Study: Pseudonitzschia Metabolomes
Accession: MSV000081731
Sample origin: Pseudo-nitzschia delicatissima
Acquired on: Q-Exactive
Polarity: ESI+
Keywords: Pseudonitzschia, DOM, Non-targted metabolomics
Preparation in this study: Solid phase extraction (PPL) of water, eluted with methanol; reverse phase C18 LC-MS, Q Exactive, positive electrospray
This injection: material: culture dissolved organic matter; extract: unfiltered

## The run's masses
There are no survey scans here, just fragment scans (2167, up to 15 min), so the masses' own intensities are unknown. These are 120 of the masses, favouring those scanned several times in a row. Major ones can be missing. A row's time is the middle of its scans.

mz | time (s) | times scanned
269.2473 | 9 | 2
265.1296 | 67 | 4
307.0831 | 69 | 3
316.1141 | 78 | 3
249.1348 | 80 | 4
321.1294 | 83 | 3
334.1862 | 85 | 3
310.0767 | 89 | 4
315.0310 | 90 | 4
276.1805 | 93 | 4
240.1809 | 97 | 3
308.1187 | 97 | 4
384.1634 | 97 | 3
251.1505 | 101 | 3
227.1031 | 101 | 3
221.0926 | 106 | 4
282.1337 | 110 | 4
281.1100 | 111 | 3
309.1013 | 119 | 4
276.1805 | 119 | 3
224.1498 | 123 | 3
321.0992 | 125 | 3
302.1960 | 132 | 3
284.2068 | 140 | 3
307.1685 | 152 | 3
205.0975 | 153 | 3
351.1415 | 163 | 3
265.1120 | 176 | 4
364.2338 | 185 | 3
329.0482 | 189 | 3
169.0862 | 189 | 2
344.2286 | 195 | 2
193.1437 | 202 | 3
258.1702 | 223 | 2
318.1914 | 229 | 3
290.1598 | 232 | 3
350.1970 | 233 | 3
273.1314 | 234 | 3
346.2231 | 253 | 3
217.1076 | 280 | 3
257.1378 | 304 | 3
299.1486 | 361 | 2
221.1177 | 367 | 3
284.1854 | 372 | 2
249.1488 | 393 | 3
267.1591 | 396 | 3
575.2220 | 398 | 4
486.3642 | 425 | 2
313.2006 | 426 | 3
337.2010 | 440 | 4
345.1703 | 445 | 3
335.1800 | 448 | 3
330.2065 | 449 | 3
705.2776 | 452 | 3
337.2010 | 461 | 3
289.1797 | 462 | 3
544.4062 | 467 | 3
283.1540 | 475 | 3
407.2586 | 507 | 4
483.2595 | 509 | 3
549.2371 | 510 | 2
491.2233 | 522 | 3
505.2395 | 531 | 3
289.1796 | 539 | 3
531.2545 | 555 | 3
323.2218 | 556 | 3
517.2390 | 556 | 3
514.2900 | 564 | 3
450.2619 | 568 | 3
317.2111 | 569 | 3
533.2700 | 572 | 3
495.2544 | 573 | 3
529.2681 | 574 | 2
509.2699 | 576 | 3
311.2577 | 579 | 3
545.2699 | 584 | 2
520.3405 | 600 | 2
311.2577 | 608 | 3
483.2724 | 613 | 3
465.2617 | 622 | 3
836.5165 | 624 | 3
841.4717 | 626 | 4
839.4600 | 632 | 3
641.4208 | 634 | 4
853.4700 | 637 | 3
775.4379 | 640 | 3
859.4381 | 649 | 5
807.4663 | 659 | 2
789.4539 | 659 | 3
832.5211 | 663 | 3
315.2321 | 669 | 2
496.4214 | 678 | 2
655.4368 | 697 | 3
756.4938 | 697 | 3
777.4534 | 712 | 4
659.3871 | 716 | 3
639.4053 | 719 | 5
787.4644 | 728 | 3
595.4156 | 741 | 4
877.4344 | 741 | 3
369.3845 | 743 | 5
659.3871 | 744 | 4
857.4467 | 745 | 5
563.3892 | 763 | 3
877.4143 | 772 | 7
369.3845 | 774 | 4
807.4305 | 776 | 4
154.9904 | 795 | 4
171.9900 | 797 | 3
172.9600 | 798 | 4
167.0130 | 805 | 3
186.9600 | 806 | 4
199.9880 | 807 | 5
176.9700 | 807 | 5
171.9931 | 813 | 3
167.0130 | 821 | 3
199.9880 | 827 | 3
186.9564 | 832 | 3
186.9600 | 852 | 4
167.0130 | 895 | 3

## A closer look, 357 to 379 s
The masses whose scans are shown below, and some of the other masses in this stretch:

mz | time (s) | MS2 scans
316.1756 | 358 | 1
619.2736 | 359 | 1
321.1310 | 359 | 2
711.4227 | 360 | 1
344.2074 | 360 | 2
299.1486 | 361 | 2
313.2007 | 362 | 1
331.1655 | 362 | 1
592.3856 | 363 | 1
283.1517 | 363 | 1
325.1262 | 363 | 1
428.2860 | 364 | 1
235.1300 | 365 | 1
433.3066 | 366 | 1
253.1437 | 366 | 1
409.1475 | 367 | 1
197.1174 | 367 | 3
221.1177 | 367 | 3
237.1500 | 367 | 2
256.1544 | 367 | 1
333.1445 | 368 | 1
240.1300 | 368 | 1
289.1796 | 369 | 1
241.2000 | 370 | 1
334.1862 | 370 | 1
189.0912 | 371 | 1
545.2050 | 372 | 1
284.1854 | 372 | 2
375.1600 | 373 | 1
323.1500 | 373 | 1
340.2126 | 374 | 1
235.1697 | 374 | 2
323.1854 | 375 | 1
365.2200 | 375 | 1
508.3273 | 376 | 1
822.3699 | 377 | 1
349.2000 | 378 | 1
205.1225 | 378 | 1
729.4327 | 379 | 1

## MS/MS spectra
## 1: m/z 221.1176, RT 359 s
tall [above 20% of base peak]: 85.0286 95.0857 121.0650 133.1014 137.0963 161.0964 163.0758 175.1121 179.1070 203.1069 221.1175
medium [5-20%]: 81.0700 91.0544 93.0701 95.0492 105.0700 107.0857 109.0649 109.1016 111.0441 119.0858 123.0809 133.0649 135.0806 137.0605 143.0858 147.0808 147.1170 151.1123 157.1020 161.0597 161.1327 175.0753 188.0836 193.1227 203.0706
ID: The ion is C13H17O3+. Estimated probability 1.00.
Fragment ions:
- 81.0700 C6H9+
- 85.0286 C4H5O2+
- 91.0544 C7H7+
- 93.0701 C7H9+
- 95.0492 C6H7O+
- 95.0857 C7H11+
- 105.0700 C8H9+
- 107.0857 C8H11+
- 109.0649 C7H9O+
- 109.1016 C8H13+
- 111.0441 C6H7O2+
- 119.0858 C9H11+
- 121.0650 C8H9O+
- 123.0809 C8H11O+ (C5H6O2 lost)
- 133.0649 C9H9O+ (C4H8O2 lost)
- 133.1014 C10H13+ (C3H4O3 lost)
- 135.0806 C9H11O+ (C4H6O2 lost)
- 137.0605 C8H9O2+ (C5H8O lost)
- 137.0963 C9H13O+ (C4H4O2 lost)
- 143.0858 C11H11+ (C2H6O3 lost)
- 147.0808 C10H11O+ (C3H6O2 lost)
- 147.1170 C11H15+ (C2H2O3 lost)
- 151.1123 C10H15O+ (C3H2O2 lost)
- 157.1020 C12H13+ (CH2O2 + H2O lost)
- 161.0597 C10H9O2+ (C3H8O lost)
- 161.0964 C11H13O+ (C2H4O2 lost)
- 163.0758 C10H11O2+ (C3H6O lost)
- 175.0753 C11H11O2+ (C2H6O lost)
- 175.1121 C12H15O+ (CH2O2 lost)
- 179.1070 C11H15O2+ (C2H2O lost)
- 188.0836 C12H12O2+•
- 193.1227 C12H17O2+ (CO lost)
- 203.1069 C13H15O2+ (H2O lost)
- 221.1175 C13H17O3+ (precursor)

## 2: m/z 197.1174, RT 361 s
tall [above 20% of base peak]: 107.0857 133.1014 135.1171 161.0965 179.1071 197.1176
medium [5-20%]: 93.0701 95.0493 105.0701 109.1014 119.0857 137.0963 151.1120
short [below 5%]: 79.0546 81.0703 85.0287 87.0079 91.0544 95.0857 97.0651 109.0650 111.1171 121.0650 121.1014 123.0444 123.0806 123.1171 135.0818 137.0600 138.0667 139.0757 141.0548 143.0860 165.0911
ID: Loliolide, C11H16O3, [M+H]+, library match (level 2). SMILES CC1(C)CC(O)CC2(C)OC(=O)C=C12 No standard was run, so an isomer is possible.
Fragment ions:
- 79.0546 C6H7+
- 81.0703 C6H9+
- 91.0544 C7H7+
- 93.0701 C7H9+
- 95.0493 C6H7O+
- 95.0857 C7H11+
- 105.0701 C8H9+ (C3H8O3 lost)
- 107.0857 C8H11+ (C3H6O3 lost)
- 109.0650 C7H9O+ (C4H8O2 lost)
- 109.1014 C8H13+ (C3H4O3 lost)
- 119.0857 C9H11+ (C2H6O3 lost)
- 121.0650 C8H9O+ (C3H8O2 lost)
- 123.0444 C7H7O2+ (C4H10O lost)
- 123.0806 C8H11O+ (C3H6O2 lost)
- 123.1171 C9H15+ (C2H2O3 lost)
- 133.1014 C10H13+ (CH2O2 + H2O lost)
- 135.1171 C10H15+ (CH2O3 lost)
- 137.0600 C8H9O2+ (C3H8O lost)
- 137.0963 C9H13O+ (C2H4O2 lost)
- 143.0860 C11H11+ (3 H2O lost)
- 151.1120 C10H15O+ (CH2O2 lost)
- 161.0965 C11H13O+ (2 H2O lost)
- 179.1071 C11H15O2+ (H2O lost)
- 197.1176 C11H17O3+ (precursor)

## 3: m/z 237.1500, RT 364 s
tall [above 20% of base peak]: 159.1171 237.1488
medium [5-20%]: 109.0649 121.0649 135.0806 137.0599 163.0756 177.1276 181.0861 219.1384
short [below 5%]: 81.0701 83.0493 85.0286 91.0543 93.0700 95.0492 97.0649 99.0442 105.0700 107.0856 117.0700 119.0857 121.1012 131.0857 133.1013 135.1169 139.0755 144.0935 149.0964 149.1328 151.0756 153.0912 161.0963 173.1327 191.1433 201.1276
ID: C14H21O3+; most likely C14H20O3 as [M+H]+. No structure assigned. Estimated probability 0.90.
Fragment ions:
- 81.0701 C6H9+
- 83.0493 C5H7O+
- 85.0286 C4H5O2+
- 93.0700 C7H9+
- 95.0492 C6H7O+
- 97.0649 C6H9O+
- 99.0442 C5H7O2+
- 105.0700 C8H9+
- 107.0856 C8H11+
- 109.0649 C7H9O+
- 117.0700 C9H9+
- 119.0857 C9H11+
- 121.0649 C8H9O+
- 121.1012 C9H13+
- 131.0857 C10H11+
- 133.1013 C10H13+
- 135.0806 C9H11O+
- 135.1169 C10H15+
- 137.0599 C8H9O2+
- 139.0755 C8H11O2+ (C6H10O lost)
- 149.0964 C10H13O+ (C4H8O2 lost)
- 149.1328 C11H17+ (C3H4O3 lost)
- 151.0756 C9H11O2+ (C5H10O lost)
- 153.0912 C9H13O2+ (C5H8O lost)
- 159.1171 C12H15+ (C2H6O3 lost)
- 161.0963 C11H13O+ (C3H8O2 lost)
- 163.0756 C10H11O2+ (C4H10O lost)
- 173.1327 C13H17+ (CH2O2 + H2O lost)
- 177.1276 C12H17O+ (C2H4O2 lost)
- 181.0861 C10H13O3+ (C4H8 lost)
- 191.1433 C13H19O+ (CH2O2 lost)
- 201.1276 C14H17O+ (2 H2O lost)
- 219.1384 C14H19O2+ (H2O lost)
- 237.1488 C14H21O3+ (precursor)

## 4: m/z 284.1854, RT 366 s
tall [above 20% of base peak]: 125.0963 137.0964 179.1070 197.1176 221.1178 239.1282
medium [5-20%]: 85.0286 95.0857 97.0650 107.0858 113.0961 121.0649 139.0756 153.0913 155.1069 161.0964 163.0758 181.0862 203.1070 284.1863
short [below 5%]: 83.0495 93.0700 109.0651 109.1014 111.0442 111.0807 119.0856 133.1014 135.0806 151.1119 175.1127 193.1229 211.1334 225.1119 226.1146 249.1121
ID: Ion formula probably C15H26NO4+. A better scan would help confirm this. Estimated probability 0.52.
Fragment ions:
- 85.0286 C4H5O2+
- 95.0857 C7H11+
- 97.0650 C6H9O+
- 107.0858 C8H11+
- 109.0651 C7H9O+
- 113.0961 C7H13O+
- 121.0649 C8H9O+
- 125.0963 C8H13O+
- 137.0964 C9H13O+
- 139.0756 C8H11O2+
- 151.1119 C10H15O+
- 153.0913 C9H13O2+
- 155.1069 C9H15O2+
- 179.1070 C11H15O2+
- 181.0862 C10H13O3+
- 193.1229 C12H17O2+ (C3H9NO2 lost)
- 197.1176 C11H17O3+ (C4H9NO lost)
- 203.1070 C13H15O2+
- 221.1178 C13H17O3+
- 239.1282 C13H19O4+ (C2H7N lost)
- 284.1863 C15H26NO4+ (precursor)

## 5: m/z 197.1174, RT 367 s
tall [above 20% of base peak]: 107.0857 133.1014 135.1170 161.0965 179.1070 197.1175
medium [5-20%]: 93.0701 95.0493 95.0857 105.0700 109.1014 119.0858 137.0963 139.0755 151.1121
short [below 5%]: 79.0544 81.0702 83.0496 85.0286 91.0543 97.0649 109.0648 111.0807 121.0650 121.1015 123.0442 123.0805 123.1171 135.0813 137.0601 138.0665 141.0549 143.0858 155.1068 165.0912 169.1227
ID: Putatively Loliolide (C11H16O3, [M+H]+): CC12CC(O)CC(C)(C)C1=CC(=O)O2. Compound class: Benzofurans.
Fragment ions:
- 79.0544 C6H7+
- 81.0702 C6H9+
- 83.0496 C5H7O+
- 91.0543 C7H7+
- 93.0701 C7H9+
- 95.0493 C6H7O+
- 95.0857 C7H11+
- 105.0700 C8H9+ (C3H8O3 lost)
- 107.0857 C8H11+ (C3H6O3 lost)
- 109.0648 C7H9O+ (C4H8O2 lost)
- 109.1014 C8H13+ (C3H4O3 lost)
- 119.0858 C9H11+ (C2H6O3 lost)
- 121.0650 C8H9O+ (C3H8O2 lost)
- 123.0442 C7H7O2+ (C4H10O lost)
- 123.0805 C8H11O+ (C3H6O2 lost)
- 123.1171 C9H15+ (C2H2O3 lost)
- 133.1014 C10H13+ (CH2O2 + H2O lost)
- 135.0813 C9H11O+ (C2H6O2 lost)
- 135.1170 C10H15+ (CH2O3 lost)
- 137.0601 C8H9O2+ (C3H8O lost)
- 137.0963 C9H13O+ (C2H4O2 lost)
- 143.0858 C11H11+ (3 H2O lost)
- 151.1121 C10H15O+ (CH2O2 lost)
- 161.0965 C11H13O+ (2 H2O lost)
- 169.1227 C10H17O2+ (CO lost)
- 179.1070 C11H15O2+ (H2O lost)
- 197.1175 C11H17O3+ (precursor)

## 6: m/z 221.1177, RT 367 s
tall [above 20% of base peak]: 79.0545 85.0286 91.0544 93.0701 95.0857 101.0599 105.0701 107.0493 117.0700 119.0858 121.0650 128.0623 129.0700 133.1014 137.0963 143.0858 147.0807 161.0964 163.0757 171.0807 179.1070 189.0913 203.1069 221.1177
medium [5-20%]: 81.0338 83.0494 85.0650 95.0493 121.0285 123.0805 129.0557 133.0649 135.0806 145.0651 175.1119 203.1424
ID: The ion is C13H17O3+. Estimated probability 1.00.
Fragment ions:
- 79.0545 C6H7+
- 81.0338 C5H5O+
- 83.0494 C5H7O+
- 85.0286 C4H5O2+
- 85.0650 C5H9O+
- 91.0544 C7H7+
- 93.0701 C7H9+
- 95.0493 C6H7O+
- 95.0857 C7H11+
- 101.0599 C5H9O2+
- 105.0701 C8H9+
- 107.0493 C7H7O+
- 117.0700 C9H9+
- 119.0858 C9H11+
- 121.0285 C7H5O2+
- 121.0650 C8H9O+
- 123.0805 C8H11O+ (C5H6O2 lost)
- 128.0623 C10H8+•
- 129.0557 C6H9O3+ (C7H8 lost)
- 129.0700 C10H9+ (C3H8O3 lost)
- 133.0649 C9H9O+ (C4H8O2 lost)
- 133.1014 C10H13+ (C3H4O3 lost)
- 135.0806 C9H11O+ (C4H6O2 lost)
- 137.0963 C9H13O+ (C4H4O2 lost)
- 143.0858 C11H11+ (C2H6O3 lost)
- 145.0651 C10H9O+ (C3H8O2 lost)
- 147.0807 C10H11O+ (C3H6O2 lost)
- 161.0964 C11H13O+ (C2H4O2 lost)
- 163.0757 C10H11O2+ (C3H6O lost)
- 171.0807 C12H11O+
- 175.1119 C12H15O+ (CH2O2 lost)
- 179.1070 C11H15O2+ (C2H2O lost)
- 189.0913 C12H13O2+ (CH4O lost)
- 203.1069 C13H15O2+ (H2O lost)
- 221.1177 C13H17O3+ (precursor)

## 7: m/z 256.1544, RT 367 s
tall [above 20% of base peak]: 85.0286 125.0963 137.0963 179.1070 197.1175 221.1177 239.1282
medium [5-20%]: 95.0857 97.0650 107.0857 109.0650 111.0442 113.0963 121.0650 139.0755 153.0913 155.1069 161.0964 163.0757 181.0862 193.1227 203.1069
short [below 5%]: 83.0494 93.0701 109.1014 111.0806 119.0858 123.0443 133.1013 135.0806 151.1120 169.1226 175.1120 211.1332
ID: C13H22NO4+; most likely C13H18O4 as [M+NH4]+. No structure assigned. Estimated probability 0.99.
Fragment ions:
- 85.0286 C4H5O2+
- 93.0701 C7H9+
- 95.0857 C7H11+
- 97.0650 C6H9O+
- 107.0857 C8H11+
- 109.0650 C7H9O+
- 111.0442 C6H7O2+
- 113.0963 C7H13O+
- 121.0650 C8H9O+
- 125.0963 C8H13O+
- 137.0963 C9H13O+
- 139.0755 C8H11O2+
- 151.1120 C10H15O+
- 153.0913 C9H13O2+
- 155.1069 C9H15O2+
- 161.0964 C11H13O+
- 163.0757 C10H11O2+
- 179.1070 C11H15O2+ (C2H7NO2 lost)
- 181.0862 C10H13O3+ (C3H9NO lost)
- 193.1227 C12H17O2+ (CH5NO2 lost)
- 197.1175 C11H17O3+ (C2H5NO lost)
- 203.1069 C13H15O2+ (2 H2O + NH3 lost)
- 221.1177 C13H17O3+ (H2O + NH3 lost)
- 239.1282 C13H19O4+ (NH3 lost)

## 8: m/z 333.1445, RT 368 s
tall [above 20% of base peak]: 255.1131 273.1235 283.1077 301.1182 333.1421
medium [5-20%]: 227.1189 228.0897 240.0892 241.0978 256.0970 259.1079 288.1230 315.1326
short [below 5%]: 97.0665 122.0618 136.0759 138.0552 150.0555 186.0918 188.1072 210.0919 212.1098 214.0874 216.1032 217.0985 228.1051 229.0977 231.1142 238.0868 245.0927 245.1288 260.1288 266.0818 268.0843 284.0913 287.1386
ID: C17H21N2O5+; most likely C17H20N2O5 as [M+H]+. No structure assigned. Estimated probability 0.87.
Fragment ions:
- 216.1032 C13H14NO2+
- 227.1189 C14H15N2O+
- 229.0977 C13H13N2O2+
- 240.0892 C14H12N2O2+•
- 241.0978 C14H13N2O2+ (C3H8O3 lost)
- 245.0927 C13H13N2O3+ (C4H8O2 lost)
- 255.1131 C15H15N2O2+ (C2H6O3 lost)
- 256.0970 C15H14NO3+ (C2H7NO2 lost)
- 259.1079 C14H15N2O3+ (C3H6O2 lost)
- 273.1235 C15H17N2O3+ (C2H4O2 lost)
- 283.1077 C16H15N2O3+
- 288.1230 C16H18NO4+ (CH3NO lost)
- 301.1182 C16H17N2O4+ (CH4O lost)
- 333.1421 C17H21N2O5+ (precursor)

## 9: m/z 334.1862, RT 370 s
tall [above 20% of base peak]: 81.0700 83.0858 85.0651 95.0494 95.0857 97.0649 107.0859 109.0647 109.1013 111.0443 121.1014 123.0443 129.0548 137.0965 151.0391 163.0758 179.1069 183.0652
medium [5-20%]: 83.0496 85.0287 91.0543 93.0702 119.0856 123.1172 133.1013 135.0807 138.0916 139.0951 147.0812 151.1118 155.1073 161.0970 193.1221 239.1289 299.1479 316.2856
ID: Ion formula probably C15H28NO7+. Estimated probability 0.84.
Possible structures for C15H24O7 [M+NH4]+ (probability):
- COC(=O)C1OC(C(C)C)C(C)C(OC(C)=O)C1OC(C)=O, p=0.04
- CCC1OC(OC(C)=O)C(C)(OC(C)=O)C(OC(C)=O)C1C, p=0.04
- CC(=O)OC(C)C1OC(OC(C)=O)C(C)C(OC(C)=O)C1C, p=0.04
- none of these, p=0.88
Fragment ions:
- 81.0700 C6H9+
- 83.0496 C5H7O+
- 83.0858 C6H11+
- 85.0287 C4H5O2+
- 85.0651 C5H9O+
- 91.0543 C7H7+
- 93.0702 C7H9+
- 95.0494 C6H7O+
- 95.0857 C7H11+
- 97.0649 C6H9O+
- 107.0859 C8H11+
- 109.0647 C7H9O+
- 109.1013 C8H13+
- 111.0443 C6H7O2+
- 119.0856 C9H11+
- 121.1014 C9H13+
- 123.0443 C7H7O2+
- 123.1172 C9H15+
- 129.0548 C6H9O3+
- 133.1013 C10H13+
- 135.0807 C9H11O+
- 137.0965 C9H13O+
- 138.0916 C8H12NO+
- 147.0812 C10H11O+
- 151.0391 C8H7O3+
- 151.1118 C10H15O+
- 155.1073 C9H15O2+
- 161.0970 C11H13O+
- 163.0758 C10H11O2+
- 179.1069 C11H15O2+
- 183.0652 C9H11O4+
- 193.1221 C12H17O2+
- 239.1289 C13H19O4+

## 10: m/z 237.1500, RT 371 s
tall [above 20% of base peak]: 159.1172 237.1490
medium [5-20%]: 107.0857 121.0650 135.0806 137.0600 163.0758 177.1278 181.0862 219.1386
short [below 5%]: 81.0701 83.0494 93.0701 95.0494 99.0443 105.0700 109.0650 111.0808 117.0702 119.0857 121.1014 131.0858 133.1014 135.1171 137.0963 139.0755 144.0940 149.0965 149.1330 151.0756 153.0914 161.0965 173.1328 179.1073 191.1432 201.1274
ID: C14H21O3+; most likely C14H20O3 as [M+H]+. No structure assigned. Estimated probability 0.90.
Fragment ions:
- 81.0701 C6H9+
- 83.0494 C5H7O+
- 93.0701 C7H9+
- 95.0494 C6H7O+
- 99.0443 C5H7O2+
- 105.0700 C8H9+
- 107.0857 C8H11+
- 109.0650 C7H9O+
- 111.0808 C7H11O+
- 117.0702 C9H9+
- 119.0857 C9H11+
- 121.0650 C8H9O+
- 121.1014 C9H13+
- 131.0858 C10H11+
- 133.1014 C10H13+
- 135.0806 C9H11O+
- 135.1171 C10H15+
- 137.0600 C8H9O2+
- 137.0963 C9H13O+
- 139.0755 C8H11O2+ (C6H10O lost)
- 149.0965 C10H13O+ (C4H8O2 lost)
- 149.1330 C11H17+ (C3H4O3 lost)
- 151.0756 C9H11O2+ (C5H10O lost)
- 153.0914 C9H13O2+ (C5H8O lost)
- 159.1172 C12H15+ (C2H6O3 lost)
- 161.0965 C11H13O+ (C3H8O2 lost)
- 163.0758 C10H11O2+ (C4H10O lost)
- 173.1328 C13H17+ (CH2O2 + H2O lost)
- 177.1278 C12H17O+ (C2H4O2 lost)
- 179.1073 C11H15O2+ (C3H6O lost)
- 181.0862 C10H13O3+ (C4H8 lost)
- 191.1432 C13H19O+ (CH2O2 lost)
- 201.1274 C14H17O+ (2 H2O lost)
- 219.1386 C14H19O2+ (H2O lost)
- 237.1490 C14H21O3+ (precursor)

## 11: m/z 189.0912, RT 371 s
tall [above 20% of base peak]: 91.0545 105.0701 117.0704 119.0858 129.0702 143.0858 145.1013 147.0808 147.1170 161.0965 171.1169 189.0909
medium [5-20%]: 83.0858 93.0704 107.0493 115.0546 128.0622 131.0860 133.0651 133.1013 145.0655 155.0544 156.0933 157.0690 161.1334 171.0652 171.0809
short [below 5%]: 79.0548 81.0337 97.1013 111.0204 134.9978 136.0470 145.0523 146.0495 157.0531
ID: The ion is C12H13O2+. Estimated probability 0.99.
Fragment ions:
- 79.0548 C6H7+
- 91.0545 C7H7+ (C5H6O2 lost)
- 93.0704 C7H9+ (C5H4O2 lost)
- 105.0701 C8H9+ (C4H4O2 lost)
- 107.0493 C7H7O+ (C5H6O lost)
- 115.0546 C9H7+ (C3H6O2 lost)
- 117.0704 C9H9+ (C3H4O2 lost)
- 119.0858 C9H11+ (C3H2O2 lost)
- 128.0622 C10H8+•
- 129.0702 C10H9+ (C2H4O2 lost)
- 131.0860 C10H11+ (C2H2O2 lost)
- 133.0651 C9H9O+ (C3H4O lost)
- 133.1013 C10H13+ (C2O2 lost)
- 143.0858 C11H11+ (CH2O2 lost)
- 145.0655 C10H9O+ (C2H4O lost)
- 145.1013 C11H13+ (CO2 lost)
- 147.0808 C10H11O+ (C2H2O lost)
- 161.0965 C11H13O+ (CO lost)
- 171.0809 C12H11O+ (H2O lost)
- 189.0909 C12H13O2+ (precursor)

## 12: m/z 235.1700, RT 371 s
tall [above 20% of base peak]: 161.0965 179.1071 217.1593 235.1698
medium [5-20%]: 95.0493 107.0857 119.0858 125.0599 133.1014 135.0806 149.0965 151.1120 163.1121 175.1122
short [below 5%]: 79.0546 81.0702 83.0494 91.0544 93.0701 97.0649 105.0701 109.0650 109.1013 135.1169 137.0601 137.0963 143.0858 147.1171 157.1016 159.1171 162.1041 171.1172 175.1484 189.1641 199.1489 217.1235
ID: C15H23O2+; most likely C15H22O2 as [M+H]+. No structure assigned. Estimated probability 0.80.
Fragment ions:
- 79.0546 C6H7+
- 81.0702 C6H9+
- 83.0494 C5H7O+
- 93.0701 C7H9+
- 95.0493 C6H7O+
- 97.0649 C6H9O+
- 105.0701 C8H9+
- 107.0857 C8H11+
- 109.0650 C7H9O+
- 119.0858 C9H11+
- 125.0599 C7H9O2+
- 133.1014 C10H13+
- 135.0806 C9H11O+
- 137.0601 C8H9O2+ (C7H14 lost)
- 137.0963 C9H13O+ (C6H10O lost)
- 147.1171 C11H15+ (C4H8O2 lost)
- 149.0965 C10H13O+ (C5H10O lost)
- 151.1120 C10H15O+ (C5H8O lost)
- 157.1016 C12H13+
- 161.0965 C11H13O+ (C4H10O lost)
- 163.1121 C11H15O+ (C4H8O lost)
- 175.1122 C12H15O+ (C3H8O lost)
- 179.1071 C11H15O2+ (C4H8 lost)
- 189.1641 C14H21+ (CH2O2 lost)
- 217.1593 C15H21O+ (H2O lost)
- 235.1698 C15H23O2+ (precursor)

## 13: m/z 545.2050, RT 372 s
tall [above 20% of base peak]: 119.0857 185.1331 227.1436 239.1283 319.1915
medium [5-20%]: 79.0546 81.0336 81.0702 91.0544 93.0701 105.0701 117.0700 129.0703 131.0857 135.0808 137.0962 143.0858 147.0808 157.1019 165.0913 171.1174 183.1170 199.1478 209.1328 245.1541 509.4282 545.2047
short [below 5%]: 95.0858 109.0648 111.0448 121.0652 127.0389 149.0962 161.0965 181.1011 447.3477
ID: Formula candidates: C25H37O11S+, score 0.61. If right, neutral C25H36O11S, [M+H]+. If C25H37O11S+: assigned ions: 319.1915 C19H27O4+, 245.1541 C16H21O2+, 239.1283 C13H19O4+, 227.1436 C16H19O+, 209.1328 C16H17+, 199.1478 C15H19+, 185.1331 C14H17+, 183.1170 C14H15+, 181.1011 C14H13+, 171.1174 C13H15+, 165.0913 C10H13O2+, 157.1019 C12H13+, 149.0962 C10H13O+, 147.0808 C10H11O+, 143.0858 C11H11+, 137.0962 C9H13O+, 135.0808 C9H11O+, 131.0857 C10H11+, 129.0703 C10H9+, 127.0389 C6H7O3+, 119.0857 C9H11+, 117.0700 C9H9+, 105.0701 C8H9+, 93.0701 C7H9+, 91.0544 C7H7+, 81.0702 C6H9+, 81.0336 C5H5O+, 79.0546 C6H7+.

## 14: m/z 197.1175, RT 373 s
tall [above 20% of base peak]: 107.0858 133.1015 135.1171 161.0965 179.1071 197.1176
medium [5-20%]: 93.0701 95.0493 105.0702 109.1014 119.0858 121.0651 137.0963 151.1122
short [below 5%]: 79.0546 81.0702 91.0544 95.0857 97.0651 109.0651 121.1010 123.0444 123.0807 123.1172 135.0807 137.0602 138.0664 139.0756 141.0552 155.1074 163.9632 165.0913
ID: Level 2: Loliolide | C11H16O3 | [M+H]+ | CC1(C)CC(O)CC2(C)OC(=O)C=C12. Compound class: Benzofurans.
Fragment ions:
- 79.0546 C6H7+
- 81.0702 C6H9+
- 91.0544 C7H7+
- 93.0701 C7H9+
- 95.0493 C6H7O+
- 95.0857 C7H11+
- 105.0702 C8H9+ (C3H8O3 lost)
- 107.0858 C8H11+ (C3H6O3 lost)
- 109.0651 C7H9O+ (C4H8O2 lost)
- 109.1014 C8H13+ (C3H4O3 lost)
- 119.0858 C9H11+ (C2H6O3 lost)
- 121.0651 C8H9O+ (C3H8O2 lost)
- 123.0444 C7H7O2+ (C4H10O lost)
- 123.0807 C8H11O+ (C3H6O2 lost)
- 123.1172 C9H15+ (C2H2O3 lost)
- 133.1015 C10H13+ (CH2O2 + H2O lost)
- 135.0807 C9H11O+ (C2H6O2 lost)
- 135.1171 C10H15+ (CH2O3 lost)
- 137.0602 C8H9O2+ (C3H8O lost)
- 137.0963 C9H13O+ (C2H4O2 lost)
- 151.1122 C10H15O+ (CH2O2 lost)
- 161.0965 C11H13O+ (2 H2O lost)
- 179.1071 C11H15O2+ (H2O lost)
- 197.1176 C11H17O3+ (precursor)

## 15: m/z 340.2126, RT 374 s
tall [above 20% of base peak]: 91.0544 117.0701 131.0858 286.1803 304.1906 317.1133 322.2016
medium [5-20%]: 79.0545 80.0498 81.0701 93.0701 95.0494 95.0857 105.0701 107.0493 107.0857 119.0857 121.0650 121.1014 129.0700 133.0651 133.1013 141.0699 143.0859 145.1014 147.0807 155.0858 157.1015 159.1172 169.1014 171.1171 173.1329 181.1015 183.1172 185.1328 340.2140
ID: The ion is C18H30NO5+. Estimated probability 1.00.
Fragment ions:
- 79.0545 C6H7+
- 80.0498 C5H6N+
- 81.0701 C6H9+
- 91.0544 C7H7+
- 93.0701 C7H9+
- 95.0494 C6H7O+
- 95.0857 C7H11+
- 105.0701 C8H9+
- 107.0493 C7H7O+
- 107.0857 C8H11+
- 117.0701 C9H9+
- 119.0857 C9H11+
- 121.0650 C8H9O+
- 121.1014 C9H13+
- 129.0700 C10H9+
- 131.0858 C10H11+
- 133.0651 C9H9O+
- 133.1013 C10H13+
- 141.0699 C11H9+
- 143.0859 C11H11+
- 145.1014 C11H13+
- 147.0807 C10H11O+
- 155.0858 C12H11+
- 157.1015 C12H13+
- 159.1172 C12H15+
- 169.1014 C13H13+
- 171.1171 C13H15+
- 173.1329 C13H17+
- 181.1015 C14H13+
- 183.1172 C14H15+
- 185.1328 C14H17+
- 286.1803 C18H24NO2+ (3 H2O lost)
- 304.1906 C18H26NO3+ (2 H2O lost)
- 322.2016 C18H28NO4+ (H2O lost)
- 340.2140 C18H30NO5+ (precursor)

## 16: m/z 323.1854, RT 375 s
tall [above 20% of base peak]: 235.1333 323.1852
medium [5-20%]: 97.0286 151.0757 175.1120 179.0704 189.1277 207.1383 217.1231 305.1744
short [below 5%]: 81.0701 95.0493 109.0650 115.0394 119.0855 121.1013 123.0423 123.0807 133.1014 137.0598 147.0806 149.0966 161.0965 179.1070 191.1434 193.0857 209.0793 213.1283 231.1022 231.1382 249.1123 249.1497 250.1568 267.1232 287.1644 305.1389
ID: The ion is C18H27O5+. Estimated probability 1.00.
Fragment ions:
- 97.0286 C5H5O2+
- 151.0757 C9H11O2+
- 175.1120 C12H15O+
- 179.0704 C10H11O3+
- 189.1277 C13H17O+
- 207.1383 C13H19O2+
- 217.1231 C14H17O2+
- 235.1333 C14H19O3+ (C4H8O2 lost)
- 305.1744 C18H25O4+ (H2O lost)
- 323.1852 C18H27O5+ (precursor)

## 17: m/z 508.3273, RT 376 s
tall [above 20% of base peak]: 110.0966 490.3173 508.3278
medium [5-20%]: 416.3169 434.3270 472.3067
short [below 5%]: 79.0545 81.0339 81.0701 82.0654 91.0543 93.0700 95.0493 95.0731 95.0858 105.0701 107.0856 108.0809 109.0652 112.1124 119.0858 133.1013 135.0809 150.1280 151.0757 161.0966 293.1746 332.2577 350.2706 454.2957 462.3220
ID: The ion is C28H46NO7+. Estimated probability 1.00.
Fragment ions:
- 93.0700 C7H9+
- 110.0966 C7H12N+
- 416.3169 C26H42NO3+ (C2H4O4 lost)
- 434.3270 C26H44NO4+ (C2H2O3 lost)
- 472.3067 C28H42NO5+ (2 H2O lost)
- 490.3173 C28H44NO6+ (H2O lost)
- 508.3278 C28H46NO7+ (precursor)

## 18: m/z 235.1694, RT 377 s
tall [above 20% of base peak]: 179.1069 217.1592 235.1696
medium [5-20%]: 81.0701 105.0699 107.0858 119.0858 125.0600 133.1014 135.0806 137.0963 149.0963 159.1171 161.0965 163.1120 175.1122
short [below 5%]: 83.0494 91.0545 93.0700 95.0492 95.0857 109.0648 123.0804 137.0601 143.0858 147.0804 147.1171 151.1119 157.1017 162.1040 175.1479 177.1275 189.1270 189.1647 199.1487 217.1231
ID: C15H23O2+; most likely C15H22O2 as [M+H]+. No structure assigned. Estimated probability 0.84.
Fragment ions:
- 81.0701 C6H9+
- 83.0494 C5H7O+
- 91.0545 C7H7+
- 93.0700 C7H9+
- 95.0492 C6H7O+
- 95.0857 C7H11+
- 105.0699 C8H9+
- 107.0858 C8H11+
- 109.0648 C7H9O+
- 119.0858 C9H11+
- 123.0804 C8H11O+
- 125.0600 C7H9O2+
- 133.1014 C10H13+
- 135.0806 C9H11O+
- 137.0601 C8H9O2+ (C7H14 lost)
- 137.0963 C9H13O+ (C6H10O lost)
- 147.0804 C10H11O+ (C5H12O lost)
- 147.1171 C11H15+ (C4H8O2 lost)
- 149.0963 C10H13O+ (C5H10O lost)
- 151.1119 C10H15O+ (C5H8O lost)
- 157.1017 C12H13+
- 159.1171 C12H15+ (C3H8O2 lost)
- 161.0965 C11H13O+ (C4H10O lost)
- 163.1120 C11H15O+ (C4H8O lost)
- 175.1122 C12H15O+ (C3H8O lost)
- 175.1479 C13H19+ (C2H4O2 lost)
- 177.1275 C12H17O+ (C3H6O lost)
- 179.1069 C11H15O2+ (C4H8 lost)
- 189.1270 C13H17O+ (C2H6O lost)
- 189.1647 C14H21+ (CH2O2 lost)
- 199.1487 C15H19+ (2 H2O lost)
- 217.1592 C15H21O+ (H2O lost)
- 235.1696 C15H23O2+ (precursor)

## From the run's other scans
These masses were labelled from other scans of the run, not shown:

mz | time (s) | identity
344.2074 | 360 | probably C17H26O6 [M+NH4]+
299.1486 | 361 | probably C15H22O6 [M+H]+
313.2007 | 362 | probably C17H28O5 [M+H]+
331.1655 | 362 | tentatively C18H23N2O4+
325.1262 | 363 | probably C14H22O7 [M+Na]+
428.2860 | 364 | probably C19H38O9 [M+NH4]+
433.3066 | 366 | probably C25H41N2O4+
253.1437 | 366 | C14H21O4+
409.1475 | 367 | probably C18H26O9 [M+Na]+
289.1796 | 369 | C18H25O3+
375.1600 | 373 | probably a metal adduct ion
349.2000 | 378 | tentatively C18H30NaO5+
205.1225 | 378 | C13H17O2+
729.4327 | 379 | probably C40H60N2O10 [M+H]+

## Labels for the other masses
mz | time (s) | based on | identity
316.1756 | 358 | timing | probably [M+NH4]+ of the molecule that gives 299.1486 (C15H22O6)
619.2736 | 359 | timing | probably [2M+Na]+ of the molecule that gives 299.1486 (C15H22O6)
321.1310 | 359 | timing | probably [M+Na]+ of the molecule that gives 299.1486 (C15H22O6)
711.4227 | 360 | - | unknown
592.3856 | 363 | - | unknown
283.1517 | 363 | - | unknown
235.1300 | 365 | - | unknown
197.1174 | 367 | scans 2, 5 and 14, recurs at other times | putatively Loliolide, C11H16O3 [M+H]+ (perhaps background, or a peak's tail)
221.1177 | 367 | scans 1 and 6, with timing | probably [M+H-H2O]+ of the molecule that gives 256.1544 (C13H18O4)
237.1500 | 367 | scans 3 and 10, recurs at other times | probably C14H20O3 [M+H]+ (perhaps background, or a peak's tail)
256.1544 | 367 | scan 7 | probably C13H18O4 [M+NH4]+
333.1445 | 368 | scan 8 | probably C17H20N2O5 [M+H]+
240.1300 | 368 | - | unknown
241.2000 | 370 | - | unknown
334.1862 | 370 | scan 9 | tentatively C15H28NO7+
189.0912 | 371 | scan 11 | C12H13O2+
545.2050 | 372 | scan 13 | unknown
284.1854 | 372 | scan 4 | tentatively C15H26NO4+
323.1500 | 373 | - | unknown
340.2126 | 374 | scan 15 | C18H30NO5+
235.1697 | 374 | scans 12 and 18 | probably C15H22O2 [M+H]+
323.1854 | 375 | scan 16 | C18H27O5+
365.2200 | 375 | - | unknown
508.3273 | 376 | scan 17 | C28H46NO7+
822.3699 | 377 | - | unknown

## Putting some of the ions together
- At 361 s, 4 masses probably come from one molecule, C15H22O6: 299.1486 [M+H]+, 321.1310 [M+Na]+, 316.1756 [M+NH4]+ and 619.2736 [2M+Na]+.
- At 367 s, 2 masses probably come from one molecule, C13H18O4: 256.1544 [M+NH4]+ and 221.1177 [M+H-H2O]+.